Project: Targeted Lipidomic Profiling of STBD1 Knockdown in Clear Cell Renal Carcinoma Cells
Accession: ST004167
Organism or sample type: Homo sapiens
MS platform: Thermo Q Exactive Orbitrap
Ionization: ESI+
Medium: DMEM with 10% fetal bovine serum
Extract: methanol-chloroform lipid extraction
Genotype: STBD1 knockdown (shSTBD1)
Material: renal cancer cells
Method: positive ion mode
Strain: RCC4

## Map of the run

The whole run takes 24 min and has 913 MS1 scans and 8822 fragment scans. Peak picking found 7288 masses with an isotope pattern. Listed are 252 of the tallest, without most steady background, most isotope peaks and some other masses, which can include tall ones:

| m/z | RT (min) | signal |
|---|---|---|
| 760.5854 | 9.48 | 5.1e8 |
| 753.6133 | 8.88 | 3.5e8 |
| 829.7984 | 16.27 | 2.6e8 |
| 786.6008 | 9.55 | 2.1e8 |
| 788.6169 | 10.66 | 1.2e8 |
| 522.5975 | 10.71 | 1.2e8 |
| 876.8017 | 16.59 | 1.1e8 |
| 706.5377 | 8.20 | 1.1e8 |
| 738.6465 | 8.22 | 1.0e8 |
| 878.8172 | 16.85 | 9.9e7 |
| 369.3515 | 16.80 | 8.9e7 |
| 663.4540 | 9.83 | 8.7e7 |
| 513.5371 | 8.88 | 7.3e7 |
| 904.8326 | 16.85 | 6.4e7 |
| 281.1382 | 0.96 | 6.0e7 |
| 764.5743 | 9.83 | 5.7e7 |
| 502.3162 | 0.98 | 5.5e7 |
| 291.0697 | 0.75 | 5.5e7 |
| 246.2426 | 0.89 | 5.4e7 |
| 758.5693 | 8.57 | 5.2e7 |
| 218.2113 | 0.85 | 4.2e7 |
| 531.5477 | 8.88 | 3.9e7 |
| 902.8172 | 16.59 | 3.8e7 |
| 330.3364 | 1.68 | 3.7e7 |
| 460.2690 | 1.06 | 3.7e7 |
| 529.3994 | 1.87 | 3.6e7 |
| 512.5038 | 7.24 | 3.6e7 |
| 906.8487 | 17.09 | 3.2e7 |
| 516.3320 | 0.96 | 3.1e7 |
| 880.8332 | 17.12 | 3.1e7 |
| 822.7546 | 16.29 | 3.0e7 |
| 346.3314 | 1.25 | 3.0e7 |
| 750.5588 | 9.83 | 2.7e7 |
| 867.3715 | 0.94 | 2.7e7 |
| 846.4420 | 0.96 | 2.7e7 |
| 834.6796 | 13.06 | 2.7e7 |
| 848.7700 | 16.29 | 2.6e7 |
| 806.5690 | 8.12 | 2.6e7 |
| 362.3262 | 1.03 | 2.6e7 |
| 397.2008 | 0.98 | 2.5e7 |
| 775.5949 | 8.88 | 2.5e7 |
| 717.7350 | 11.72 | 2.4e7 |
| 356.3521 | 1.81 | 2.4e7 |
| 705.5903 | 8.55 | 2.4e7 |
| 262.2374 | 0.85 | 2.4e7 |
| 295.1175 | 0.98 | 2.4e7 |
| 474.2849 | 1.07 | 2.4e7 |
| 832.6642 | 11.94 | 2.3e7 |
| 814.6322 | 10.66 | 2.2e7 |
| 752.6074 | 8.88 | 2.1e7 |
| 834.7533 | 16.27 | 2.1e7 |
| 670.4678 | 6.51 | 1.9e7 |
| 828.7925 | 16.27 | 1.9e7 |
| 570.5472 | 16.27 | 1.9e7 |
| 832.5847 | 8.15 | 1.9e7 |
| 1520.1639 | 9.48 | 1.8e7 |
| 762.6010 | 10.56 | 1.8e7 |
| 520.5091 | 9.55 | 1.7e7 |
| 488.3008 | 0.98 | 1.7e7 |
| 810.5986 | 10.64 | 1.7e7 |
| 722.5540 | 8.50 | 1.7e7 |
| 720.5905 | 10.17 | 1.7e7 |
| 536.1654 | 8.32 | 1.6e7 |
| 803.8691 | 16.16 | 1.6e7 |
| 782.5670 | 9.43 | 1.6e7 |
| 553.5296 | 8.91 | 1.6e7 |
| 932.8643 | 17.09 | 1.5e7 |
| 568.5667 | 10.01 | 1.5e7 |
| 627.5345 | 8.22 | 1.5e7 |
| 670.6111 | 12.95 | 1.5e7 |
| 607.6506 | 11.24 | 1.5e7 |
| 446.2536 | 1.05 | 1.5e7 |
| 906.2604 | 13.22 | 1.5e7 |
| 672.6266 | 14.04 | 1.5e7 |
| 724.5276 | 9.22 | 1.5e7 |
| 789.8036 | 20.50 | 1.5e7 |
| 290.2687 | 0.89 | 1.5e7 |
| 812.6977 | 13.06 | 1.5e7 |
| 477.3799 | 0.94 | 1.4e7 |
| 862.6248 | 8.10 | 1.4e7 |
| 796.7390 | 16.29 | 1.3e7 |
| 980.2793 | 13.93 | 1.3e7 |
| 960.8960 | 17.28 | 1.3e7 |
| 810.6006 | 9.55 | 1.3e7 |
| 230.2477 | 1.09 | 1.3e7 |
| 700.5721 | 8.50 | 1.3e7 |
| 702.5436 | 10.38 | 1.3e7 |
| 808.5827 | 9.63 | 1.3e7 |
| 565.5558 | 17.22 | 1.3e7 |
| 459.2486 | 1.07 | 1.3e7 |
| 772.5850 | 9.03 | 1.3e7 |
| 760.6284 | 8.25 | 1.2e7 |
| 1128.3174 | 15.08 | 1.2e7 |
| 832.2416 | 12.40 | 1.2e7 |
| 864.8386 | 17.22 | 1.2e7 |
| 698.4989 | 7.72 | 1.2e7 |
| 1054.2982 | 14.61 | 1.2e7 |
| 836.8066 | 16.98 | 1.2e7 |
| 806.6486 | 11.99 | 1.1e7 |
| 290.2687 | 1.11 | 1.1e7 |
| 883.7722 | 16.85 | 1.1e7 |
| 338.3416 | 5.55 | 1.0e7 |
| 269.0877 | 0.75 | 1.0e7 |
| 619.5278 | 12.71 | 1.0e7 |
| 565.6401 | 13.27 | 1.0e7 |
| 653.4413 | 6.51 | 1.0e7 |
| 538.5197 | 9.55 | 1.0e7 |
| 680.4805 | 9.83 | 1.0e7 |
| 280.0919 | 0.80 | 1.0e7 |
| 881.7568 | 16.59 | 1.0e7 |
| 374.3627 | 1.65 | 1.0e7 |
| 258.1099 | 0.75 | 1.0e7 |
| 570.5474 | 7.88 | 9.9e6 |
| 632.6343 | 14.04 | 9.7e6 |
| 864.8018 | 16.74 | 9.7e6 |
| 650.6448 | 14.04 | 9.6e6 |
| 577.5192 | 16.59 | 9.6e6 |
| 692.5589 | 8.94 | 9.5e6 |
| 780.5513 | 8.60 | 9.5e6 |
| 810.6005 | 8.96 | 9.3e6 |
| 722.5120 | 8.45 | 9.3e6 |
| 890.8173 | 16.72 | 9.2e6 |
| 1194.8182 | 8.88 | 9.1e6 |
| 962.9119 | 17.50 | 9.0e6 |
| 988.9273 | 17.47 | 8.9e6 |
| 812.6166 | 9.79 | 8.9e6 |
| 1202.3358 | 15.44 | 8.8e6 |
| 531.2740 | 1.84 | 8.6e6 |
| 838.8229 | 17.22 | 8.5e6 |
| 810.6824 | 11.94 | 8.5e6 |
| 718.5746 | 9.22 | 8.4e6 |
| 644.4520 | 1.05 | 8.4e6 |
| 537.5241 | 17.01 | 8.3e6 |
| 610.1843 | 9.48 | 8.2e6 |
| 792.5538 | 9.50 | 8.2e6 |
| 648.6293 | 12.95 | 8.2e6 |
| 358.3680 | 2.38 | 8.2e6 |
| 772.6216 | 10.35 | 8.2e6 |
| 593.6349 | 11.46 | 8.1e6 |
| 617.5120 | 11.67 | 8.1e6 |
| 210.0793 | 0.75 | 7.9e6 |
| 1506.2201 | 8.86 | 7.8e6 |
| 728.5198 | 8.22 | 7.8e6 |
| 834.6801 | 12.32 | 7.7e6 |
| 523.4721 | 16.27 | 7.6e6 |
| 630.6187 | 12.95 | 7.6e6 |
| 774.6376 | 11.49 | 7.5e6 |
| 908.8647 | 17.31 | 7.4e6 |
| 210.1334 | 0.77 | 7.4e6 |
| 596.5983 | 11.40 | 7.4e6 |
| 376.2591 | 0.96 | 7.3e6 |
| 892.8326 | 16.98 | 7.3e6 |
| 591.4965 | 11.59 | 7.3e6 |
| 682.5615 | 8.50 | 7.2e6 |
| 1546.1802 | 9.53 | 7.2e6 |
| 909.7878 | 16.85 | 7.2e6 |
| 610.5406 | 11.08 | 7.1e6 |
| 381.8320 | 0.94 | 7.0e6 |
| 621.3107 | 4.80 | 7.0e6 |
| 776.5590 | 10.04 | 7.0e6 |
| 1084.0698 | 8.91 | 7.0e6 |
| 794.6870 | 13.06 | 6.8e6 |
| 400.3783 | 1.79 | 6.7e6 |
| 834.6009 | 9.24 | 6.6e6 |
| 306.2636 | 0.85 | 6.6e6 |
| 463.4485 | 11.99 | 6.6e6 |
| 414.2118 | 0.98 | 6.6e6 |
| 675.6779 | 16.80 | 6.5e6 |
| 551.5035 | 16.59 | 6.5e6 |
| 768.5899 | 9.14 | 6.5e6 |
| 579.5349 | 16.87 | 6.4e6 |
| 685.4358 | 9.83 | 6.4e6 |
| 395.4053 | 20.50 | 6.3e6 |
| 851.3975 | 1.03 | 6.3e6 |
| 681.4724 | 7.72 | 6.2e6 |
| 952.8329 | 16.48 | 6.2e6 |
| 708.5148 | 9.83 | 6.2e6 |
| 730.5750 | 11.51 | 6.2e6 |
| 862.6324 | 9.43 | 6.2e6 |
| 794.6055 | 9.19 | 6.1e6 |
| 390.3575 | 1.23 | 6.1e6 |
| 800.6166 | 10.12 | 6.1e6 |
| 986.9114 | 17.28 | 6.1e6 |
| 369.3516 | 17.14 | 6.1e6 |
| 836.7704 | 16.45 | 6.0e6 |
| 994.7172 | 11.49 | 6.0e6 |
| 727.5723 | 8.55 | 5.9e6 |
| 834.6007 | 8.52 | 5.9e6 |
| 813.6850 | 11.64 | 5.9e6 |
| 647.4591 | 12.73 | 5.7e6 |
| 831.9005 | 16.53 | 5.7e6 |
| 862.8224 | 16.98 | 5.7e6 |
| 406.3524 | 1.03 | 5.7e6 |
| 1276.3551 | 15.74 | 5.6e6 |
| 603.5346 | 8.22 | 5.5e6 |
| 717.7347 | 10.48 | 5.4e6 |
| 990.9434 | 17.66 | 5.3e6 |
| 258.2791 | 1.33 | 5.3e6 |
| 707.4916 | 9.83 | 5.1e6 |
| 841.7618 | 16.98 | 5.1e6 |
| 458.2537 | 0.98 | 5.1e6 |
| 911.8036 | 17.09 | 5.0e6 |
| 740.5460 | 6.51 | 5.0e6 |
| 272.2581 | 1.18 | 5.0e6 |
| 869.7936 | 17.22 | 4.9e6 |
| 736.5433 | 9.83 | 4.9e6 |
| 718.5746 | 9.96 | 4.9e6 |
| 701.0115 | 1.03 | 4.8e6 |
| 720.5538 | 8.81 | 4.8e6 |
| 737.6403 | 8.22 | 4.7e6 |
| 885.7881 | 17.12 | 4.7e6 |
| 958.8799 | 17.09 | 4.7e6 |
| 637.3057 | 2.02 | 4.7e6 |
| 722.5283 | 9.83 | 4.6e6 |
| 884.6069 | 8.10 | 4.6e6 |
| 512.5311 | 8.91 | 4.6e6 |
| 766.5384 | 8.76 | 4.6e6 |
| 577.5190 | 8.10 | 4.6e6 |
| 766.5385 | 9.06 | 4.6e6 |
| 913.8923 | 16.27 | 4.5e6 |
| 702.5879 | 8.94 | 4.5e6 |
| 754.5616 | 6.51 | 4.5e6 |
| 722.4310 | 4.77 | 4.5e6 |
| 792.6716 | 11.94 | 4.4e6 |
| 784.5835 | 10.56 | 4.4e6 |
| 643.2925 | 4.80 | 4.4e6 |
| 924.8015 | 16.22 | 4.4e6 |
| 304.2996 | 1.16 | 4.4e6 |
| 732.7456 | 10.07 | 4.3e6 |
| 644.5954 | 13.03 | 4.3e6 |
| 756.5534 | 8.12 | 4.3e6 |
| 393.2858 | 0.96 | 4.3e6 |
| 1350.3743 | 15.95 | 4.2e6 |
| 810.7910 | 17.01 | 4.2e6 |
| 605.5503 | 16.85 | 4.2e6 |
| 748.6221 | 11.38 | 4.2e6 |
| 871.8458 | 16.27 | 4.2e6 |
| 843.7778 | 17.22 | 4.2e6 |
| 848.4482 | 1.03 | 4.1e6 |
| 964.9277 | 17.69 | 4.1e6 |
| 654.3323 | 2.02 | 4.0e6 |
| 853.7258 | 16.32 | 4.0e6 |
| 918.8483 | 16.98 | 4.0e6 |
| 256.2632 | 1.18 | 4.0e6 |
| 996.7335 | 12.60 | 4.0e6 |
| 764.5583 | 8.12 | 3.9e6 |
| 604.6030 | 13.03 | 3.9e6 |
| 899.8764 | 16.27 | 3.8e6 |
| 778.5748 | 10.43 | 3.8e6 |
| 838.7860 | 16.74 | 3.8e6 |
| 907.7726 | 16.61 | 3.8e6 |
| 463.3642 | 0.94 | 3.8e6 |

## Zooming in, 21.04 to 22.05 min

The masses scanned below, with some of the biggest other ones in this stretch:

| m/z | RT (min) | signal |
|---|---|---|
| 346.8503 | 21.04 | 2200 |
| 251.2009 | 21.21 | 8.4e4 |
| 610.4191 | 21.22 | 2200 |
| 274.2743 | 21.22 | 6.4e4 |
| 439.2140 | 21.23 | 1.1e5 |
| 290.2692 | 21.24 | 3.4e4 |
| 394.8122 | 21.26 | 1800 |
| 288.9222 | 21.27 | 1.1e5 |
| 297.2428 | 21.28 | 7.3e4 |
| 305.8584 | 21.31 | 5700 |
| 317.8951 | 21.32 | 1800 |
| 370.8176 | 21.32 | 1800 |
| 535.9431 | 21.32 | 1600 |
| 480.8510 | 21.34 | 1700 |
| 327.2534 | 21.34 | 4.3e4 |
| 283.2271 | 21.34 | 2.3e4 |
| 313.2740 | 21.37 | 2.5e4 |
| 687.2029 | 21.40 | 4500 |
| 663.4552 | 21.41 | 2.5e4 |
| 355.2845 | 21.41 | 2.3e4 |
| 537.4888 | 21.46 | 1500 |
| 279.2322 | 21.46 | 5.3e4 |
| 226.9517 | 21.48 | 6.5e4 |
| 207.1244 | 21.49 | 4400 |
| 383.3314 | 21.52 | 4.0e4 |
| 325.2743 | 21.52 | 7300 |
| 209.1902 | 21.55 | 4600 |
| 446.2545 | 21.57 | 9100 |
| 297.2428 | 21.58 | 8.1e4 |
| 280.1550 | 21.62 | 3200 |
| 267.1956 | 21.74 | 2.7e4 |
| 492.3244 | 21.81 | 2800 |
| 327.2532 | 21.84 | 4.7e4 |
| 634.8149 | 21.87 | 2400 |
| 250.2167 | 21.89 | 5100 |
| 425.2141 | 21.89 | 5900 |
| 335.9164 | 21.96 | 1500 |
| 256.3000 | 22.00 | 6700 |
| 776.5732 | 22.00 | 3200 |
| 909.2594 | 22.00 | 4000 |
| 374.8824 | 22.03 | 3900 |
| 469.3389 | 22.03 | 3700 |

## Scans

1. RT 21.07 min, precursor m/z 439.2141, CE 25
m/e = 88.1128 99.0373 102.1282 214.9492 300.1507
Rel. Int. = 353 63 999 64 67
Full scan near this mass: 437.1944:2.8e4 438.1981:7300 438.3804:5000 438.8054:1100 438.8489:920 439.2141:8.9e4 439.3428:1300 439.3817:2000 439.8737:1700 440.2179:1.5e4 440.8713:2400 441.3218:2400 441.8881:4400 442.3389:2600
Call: Small ions: 102.1282 C6H16N+, 88.1128 C5H14N+.

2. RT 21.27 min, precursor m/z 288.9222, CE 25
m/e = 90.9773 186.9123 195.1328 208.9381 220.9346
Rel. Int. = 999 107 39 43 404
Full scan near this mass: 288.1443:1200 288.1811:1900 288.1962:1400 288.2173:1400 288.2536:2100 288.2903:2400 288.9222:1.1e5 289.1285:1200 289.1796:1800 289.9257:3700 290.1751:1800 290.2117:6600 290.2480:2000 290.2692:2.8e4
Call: Reads as inorganic or metal-containing ion.

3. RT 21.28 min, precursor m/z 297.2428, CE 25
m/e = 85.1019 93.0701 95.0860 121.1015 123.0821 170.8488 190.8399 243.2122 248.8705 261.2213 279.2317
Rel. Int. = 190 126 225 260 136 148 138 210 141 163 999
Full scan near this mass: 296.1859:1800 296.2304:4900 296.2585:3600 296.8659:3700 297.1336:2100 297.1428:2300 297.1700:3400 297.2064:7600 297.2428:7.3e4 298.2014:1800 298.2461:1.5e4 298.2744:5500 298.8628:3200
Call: The ion is C18H33O3+.

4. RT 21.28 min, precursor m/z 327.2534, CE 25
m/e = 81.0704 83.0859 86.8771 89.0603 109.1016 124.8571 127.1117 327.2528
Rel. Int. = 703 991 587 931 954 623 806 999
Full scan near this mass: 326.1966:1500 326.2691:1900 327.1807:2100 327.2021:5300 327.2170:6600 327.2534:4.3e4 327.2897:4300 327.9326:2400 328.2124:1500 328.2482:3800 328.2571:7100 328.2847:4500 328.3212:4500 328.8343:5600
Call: The ion is C19H35O4+.
Peak formulas, by exact mass:
- m/z 81.0704 C6H9+
- m/z 83.0859 C6H11+
- m/z 109.1016 C8H13+
- m/z 127.1117 C8H15O+
- m/z 327.2528 C19H35O4+ precursor

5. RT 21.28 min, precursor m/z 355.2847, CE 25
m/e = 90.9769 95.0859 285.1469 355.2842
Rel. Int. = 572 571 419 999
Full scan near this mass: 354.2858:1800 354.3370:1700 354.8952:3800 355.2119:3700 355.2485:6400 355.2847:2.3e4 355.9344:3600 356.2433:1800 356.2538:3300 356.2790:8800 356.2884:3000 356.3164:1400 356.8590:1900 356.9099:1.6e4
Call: Ion formula probably C21H39O4+.

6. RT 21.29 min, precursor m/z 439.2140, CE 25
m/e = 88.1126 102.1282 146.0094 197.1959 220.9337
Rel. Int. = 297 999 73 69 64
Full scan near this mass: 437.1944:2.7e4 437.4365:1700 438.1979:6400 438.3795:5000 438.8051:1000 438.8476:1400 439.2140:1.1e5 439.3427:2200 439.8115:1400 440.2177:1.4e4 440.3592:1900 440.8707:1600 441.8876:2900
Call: Small ions: 102.1282 C6H16N+, 88.1126 C5H14N+.

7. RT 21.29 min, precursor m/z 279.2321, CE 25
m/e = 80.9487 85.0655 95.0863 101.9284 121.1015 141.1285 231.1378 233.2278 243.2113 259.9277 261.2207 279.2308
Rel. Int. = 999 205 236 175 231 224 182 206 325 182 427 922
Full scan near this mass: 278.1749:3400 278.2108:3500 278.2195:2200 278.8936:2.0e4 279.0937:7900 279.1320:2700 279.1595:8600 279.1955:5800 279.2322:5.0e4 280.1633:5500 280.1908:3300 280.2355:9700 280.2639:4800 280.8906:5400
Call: Mass differences fit 2 H2O to 243.2113. Small ions: 141.1285 C9H17O+, 121.1015 C9H13+, 95.0863 C7H11+, 85.0655 C5H9O+. The spectrum may be mixed.

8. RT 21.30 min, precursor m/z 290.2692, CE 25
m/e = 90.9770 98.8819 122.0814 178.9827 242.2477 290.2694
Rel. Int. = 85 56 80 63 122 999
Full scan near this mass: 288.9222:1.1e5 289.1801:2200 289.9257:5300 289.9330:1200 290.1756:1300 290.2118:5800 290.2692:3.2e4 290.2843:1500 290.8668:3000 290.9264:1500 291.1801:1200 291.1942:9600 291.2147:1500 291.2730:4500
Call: Ion formula probably C16H36NO3+.

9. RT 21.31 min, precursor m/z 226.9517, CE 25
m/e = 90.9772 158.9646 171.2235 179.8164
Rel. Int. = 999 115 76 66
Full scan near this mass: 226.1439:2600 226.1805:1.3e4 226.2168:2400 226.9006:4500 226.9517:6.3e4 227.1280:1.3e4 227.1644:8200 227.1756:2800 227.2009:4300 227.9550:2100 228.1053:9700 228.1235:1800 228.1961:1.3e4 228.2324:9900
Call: Reads as salt cluster ion.

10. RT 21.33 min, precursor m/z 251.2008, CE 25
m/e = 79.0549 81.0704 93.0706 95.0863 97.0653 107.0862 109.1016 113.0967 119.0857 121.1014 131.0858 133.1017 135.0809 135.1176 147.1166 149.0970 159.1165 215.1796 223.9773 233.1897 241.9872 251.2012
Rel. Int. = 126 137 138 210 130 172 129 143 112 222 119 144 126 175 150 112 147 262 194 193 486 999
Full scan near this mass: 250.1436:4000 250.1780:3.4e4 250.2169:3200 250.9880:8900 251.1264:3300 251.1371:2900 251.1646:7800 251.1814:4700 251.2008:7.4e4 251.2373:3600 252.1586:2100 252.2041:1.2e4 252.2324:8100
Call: The ion is C16H27O2+.
Peak formulas, by exact mass:
- m/z 79.0549 C6H7+
- m/z 81.0704 C6H9+
- m/z 93.0706 C7H9+
- m/z 95.0863 C7H11+
- m/z 97.0653 C6H9O+
- m/z 107.0862 C8H11+
- m/z 109.1016 C8H13+
- m/z 113.0967 C7H13O+
- m/z 119.0857 C9H11+
- m/z 121.1014 C9H13+
- m/z 131.0858 C10H11+
- m/z 133.1017 C10H13+
- m/z 135.0809 C9H11O+
- m/z 135.1176 C10H15+
- m/z 147.1166 C11H15+
- m/z 149.0970 C10H13O+
- m/z 215.1796 C16H23+ loss of 2 H2O
- m/z 251.2012 C16H27O2+ precursor

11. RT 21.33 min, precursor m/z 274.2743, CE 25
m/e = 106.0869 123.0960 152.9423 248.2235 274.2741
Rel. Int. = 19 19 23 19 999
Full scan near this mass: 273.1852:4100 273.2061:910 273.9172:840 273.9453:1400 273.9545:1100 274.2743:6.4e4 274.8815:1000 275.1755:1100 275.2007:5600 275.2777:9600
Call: Ion formula probably C16H36NO2+.

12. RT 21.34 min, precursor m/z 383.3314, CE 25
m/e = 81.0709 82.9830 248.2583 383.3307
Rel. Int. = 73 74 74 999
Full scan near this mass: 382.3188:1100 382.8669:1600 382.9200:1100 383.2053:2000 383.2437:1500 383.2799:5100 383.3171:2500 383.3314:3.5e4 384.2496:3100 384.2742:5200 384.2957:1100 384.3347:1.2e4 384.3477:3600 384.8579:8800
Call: Ion formula probably C27H43O+. A better scan would help confirm this.

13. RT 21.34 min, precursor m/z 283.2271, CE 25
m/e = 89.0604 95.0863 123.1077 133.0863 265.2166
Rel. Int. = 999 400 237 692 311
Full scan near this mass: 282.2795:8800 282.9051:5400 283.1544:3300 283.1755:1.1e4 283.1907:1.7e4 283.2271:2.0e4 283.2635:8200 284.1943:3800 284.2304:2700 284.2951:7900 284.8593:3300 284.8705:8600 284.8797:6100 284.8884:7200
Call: Likely formula C17H30O3 ([M+H]+, ion C17H31O3+). The spectrum may be mixed.
Peak formulas, by exact mass:
- m/z 95.0863 C7H11+
- m/z 265.2166 C17H29O2+ loss of H2O

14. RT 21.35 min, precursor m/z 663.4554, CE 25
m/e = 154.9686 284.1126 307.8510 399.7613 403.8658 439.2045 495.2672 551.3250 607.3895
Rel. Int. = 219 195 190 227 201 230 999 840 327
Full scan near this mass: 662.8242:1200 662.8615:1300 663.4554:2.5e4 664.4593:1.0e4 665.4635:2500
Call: The ion is C42H64O4P+. A better scan would help confirm this.

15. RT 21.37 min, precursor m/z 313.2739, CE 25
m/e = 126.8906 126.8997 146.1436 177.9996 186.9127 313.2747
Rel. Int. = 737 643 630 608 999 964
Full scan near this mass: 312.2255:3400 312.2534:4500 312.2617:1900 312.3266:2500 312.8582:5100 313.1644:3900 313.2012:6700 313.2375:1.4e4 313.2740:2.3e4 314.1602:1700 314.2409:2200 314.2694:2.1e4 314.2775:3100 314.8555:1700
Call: Ion formula probably C19H37O3+. A better scan would help confirm this. Much of the strong signal is not assigned to this ion. The spectrum may be mixed.

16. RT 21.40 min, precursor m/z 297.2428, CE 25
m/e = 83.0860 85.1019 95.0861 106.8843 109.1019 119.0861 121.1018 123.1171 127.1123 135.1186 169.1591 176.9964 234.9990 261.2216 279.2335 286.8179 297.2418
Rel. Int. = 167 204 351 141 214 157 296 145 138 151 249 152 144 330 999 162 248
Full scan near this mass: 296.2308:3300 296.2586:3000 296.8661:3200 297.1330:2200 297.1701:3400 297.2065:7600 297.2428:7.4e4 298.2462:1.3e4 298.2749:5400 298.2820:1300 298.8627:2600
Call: The ion is C18H33O3+.
Peak formulas, by exact mass:
- m/z 83.0860 C6H11+
- m/z 85.1019 C6H13+
- m/z 95.0861 C7H11+
- m/z 109.1019 C8H13+
- m/z 119.0861 C9H11+
- m/z 121.1018 C9H13+
- m/z 123.1171 C9H15+
- m/z 127.1123 C8H15O+
- m/z 169.1591 C11H21O+
- m/z 261.2216 C18H29O+ loss of 2 H2O
- m/z 279.2335 C18H31O2+ loss of H2O
- m/z 297.2418 C18H33O3+ precursor

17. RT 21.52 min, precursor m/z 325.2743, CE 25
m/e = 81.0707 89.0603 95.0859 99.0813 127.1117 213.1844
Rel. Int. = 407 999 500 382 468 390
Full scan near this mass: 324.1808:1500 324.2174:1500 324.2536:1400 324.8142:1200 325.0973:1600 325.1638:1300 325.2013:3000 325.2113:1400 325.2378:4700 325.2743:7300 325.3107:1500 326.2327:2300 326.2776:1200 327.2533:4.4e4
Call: Ion formula probably C20H37O3+. This spectrum alone may not be enough to confirm it. The spectrum may be mixed.
Peak formulas, by exact mass:
- m/z 81.0707 C6H9+
- m/z 95.0859 C7H11+
- m/z 99.0813 C6H11O+
- m/z 127.1117 C8H15O+

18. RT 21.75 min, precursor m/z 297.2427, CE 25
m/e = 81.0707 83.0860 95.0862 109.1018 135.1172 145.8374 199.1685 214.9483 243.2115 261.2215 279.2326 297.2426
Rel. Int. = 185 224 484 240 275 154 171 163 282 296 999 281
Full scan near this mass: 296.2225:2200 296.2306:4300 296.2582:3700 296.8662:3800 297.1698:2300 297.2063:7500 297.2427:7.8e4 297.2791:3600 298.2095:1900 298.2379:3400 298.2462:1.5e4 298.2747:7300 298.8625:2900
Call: The ion is C18H33O3+.
Peak formulas, by exact mass:
- m/z 81.0707 C6H9+
- m/z 83.0860 C6H11+
- m/z 95.0862 C7H11+
- m/z 109.1018 C8H13+
- m/z 135.1172 C10H15+
- m/z 243.2115 C18H27+ loss of 3 H2O
- m/z 279.2326 C18H31O2+ loss of H2O
- m/z 297.2426 C18H33O3+ precursor

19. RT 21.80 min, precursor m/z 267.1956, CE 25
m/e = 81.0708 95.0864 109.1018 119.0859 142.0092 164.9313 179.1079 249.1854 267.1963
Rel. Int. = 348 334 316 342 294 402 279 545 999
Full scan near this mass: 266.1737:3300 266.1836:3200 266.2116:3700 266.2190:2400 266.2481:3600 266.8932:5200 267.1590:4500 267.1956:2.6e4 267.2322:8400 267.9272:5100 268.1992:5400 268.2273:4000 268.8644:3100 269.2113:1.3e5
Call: The ion is C16H27O3+.
Peak formulas, by exact mass:
- m/z 81.0708 C6H9+
- m/z 95.0864 C7H11+
- m/z 109.1018 C8H13+
- m/z 119.0859 C9H11+
- m/z 179.1079 C11H15O2+ loss of C5H12O
- m/z 249.1854 C16H25O2+ loss of H2O
- m/z 267.1963 C16H27O3+ precursor
Candidates for C16H26O3 [M+H]+, with the chance of each:
- CC1(C)CCCC2(C)C1CC(O)C1(C)OC(=O)CC21: 0.14
- CC1CCC2C(C)COC3CC4(C)CCC1C32OO4: 0.06
- CC1CCC2C(C)C(C)OC3OC4(C)CCC1C32O4: 0.03
- other: 0.77

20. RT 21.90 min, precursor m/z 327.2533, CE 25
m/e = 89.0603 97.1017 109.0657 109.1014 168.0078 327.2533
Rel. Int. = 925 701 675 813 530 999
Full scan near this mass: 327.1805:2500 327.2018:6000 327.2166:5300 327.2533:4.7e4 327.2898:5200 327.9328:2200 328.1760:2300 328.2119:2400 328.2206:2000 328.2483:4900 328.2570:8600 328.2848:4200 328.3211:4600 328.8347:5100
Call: The ion is C19H35O4+.
Peak formulas, by exact mass:
- m/z 97.1017 C7H13+
- m/z 109.0657 C7H9O+
- m/z 109.1014 C8H13+
- m/z 327.2533 C19H35O4+ precursor
Candidates for C19H34O4 [M+H]+, with the chance of each:
- CCCCC(C)CC1(CC)C=C(CC)C(CC(=O)OCC)OO1: 0.07
- Avocadyne Acetate, C#CCCCCCCCCCCCC(O)CC(O)COC(C)=O: 0.04
- other: 0.89

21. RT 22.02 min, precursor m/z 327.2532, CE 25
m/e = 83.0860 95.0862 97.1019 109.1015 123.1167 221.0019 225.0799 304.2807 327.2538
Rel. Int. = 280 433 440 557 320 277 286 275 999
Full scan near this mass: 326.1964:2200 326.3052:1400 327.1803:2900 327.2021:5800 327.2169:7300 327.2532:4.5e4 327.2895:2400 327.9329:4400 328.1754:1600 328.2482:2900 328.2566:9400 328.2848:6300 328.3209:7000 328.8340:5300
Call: The ion is C19H35O4+.
Peak formulas, by exact mass:
- m/z 83.0860 C6H11+
- m/z 95.0862 C7H11+
- m/z 97.1019 C7H13+
- m/z 109.1015 C8H13+
- m/z 123.1167 C9H15+
- m/z 327.2538 C19H35O4+ precursor
Candidates for C19H36O5 [M+H-H2O]+, with the chance of each:
- bempedoic acid, CC(C)(CCCCCC(O)CCCCCC(C)(C)C(=O)O)C(=O)O: 0.47
- other: 0.53

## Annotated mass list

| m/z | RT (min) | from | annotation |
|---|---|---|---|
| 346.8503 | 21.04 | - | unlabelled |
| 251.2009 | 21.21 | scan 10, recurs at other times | C16H27O2+ (perhaps background, or a peak's tail) |
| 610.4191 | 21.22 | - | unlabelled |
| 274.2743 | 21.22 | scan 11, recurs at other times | tentatively C16H36NO2+ (perhaps background, or a peak's tail) |
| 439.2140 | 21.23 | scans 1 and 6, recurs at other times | unlabelled (perhaps background, or a peak's tail) |
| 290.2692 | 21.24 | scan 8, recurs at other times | tentatively C16H36NO3+ (perhaps background, or a peak's tail) |
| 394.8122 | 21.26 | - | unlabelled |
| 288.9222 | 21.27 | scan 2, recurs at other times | probably an inorganic or metal-containing ion (perhaps background, or a peak's tail) |
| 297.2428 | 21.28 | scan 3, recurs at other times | probably C18H33O3+ (perhaps background, or a peak's tail) |
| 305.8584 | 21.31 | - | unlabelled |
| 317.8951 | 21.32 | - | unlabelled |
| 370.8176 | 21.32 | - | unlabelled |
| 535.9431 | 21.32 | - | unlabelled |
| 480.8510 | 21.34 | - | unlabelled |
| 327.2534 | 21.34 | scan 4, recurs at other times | C19H35O4+ (perhaps background, or a peak's tail) |
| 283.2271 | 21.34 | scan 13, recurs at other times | probably C17H30O3 [M+H]+ (the spectrum may be mixed) (perhaps background, or a peak's tail) |
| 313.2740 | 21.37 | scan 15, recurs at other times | tentatively C19H37O3+ (the spectrum may be mixed) (perhaps background, or a peak's tail) |
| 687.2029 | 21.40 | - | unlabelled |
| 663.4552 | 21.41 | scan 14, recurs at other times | probably C42H64O4P+ (perhaps background, or a peak's tail) |
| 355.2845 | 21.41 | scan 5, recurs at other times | tentatively C21H39O4+ (perhaps background, or a peak's tail) |
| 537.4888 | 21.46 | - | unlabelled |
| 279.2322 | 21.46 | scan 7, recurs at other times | unlabelled (perhaps background, or a peak's tail) |
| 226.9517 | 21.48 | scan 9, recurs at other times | probably a salt cluster ion (perhaps background, or a peak's tail) |
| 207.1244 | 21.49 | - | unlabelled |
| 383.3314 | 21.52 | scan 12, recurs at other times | tentatively C27H43O+ (perhaps background, or a peak's tail) |
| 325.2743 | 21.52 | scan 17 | tentatively C20H37O3+ (the spectrum may be mixed) |
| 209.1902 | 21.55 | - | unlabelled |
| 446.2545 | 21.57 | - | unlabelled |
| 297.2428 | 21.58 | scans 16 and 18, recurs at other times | C18H33O3+ (perhaps background, or a peak's tail) |
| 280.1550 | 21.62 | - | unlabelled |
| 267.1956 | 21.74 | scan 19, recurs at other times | C16H27O3+ (perhaps background, or a peak's tail) |
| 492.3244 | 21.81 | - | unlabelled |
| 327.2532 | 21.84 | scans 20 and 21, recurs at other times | C19H35O4+ (perhaps background, or a peak's tail) |
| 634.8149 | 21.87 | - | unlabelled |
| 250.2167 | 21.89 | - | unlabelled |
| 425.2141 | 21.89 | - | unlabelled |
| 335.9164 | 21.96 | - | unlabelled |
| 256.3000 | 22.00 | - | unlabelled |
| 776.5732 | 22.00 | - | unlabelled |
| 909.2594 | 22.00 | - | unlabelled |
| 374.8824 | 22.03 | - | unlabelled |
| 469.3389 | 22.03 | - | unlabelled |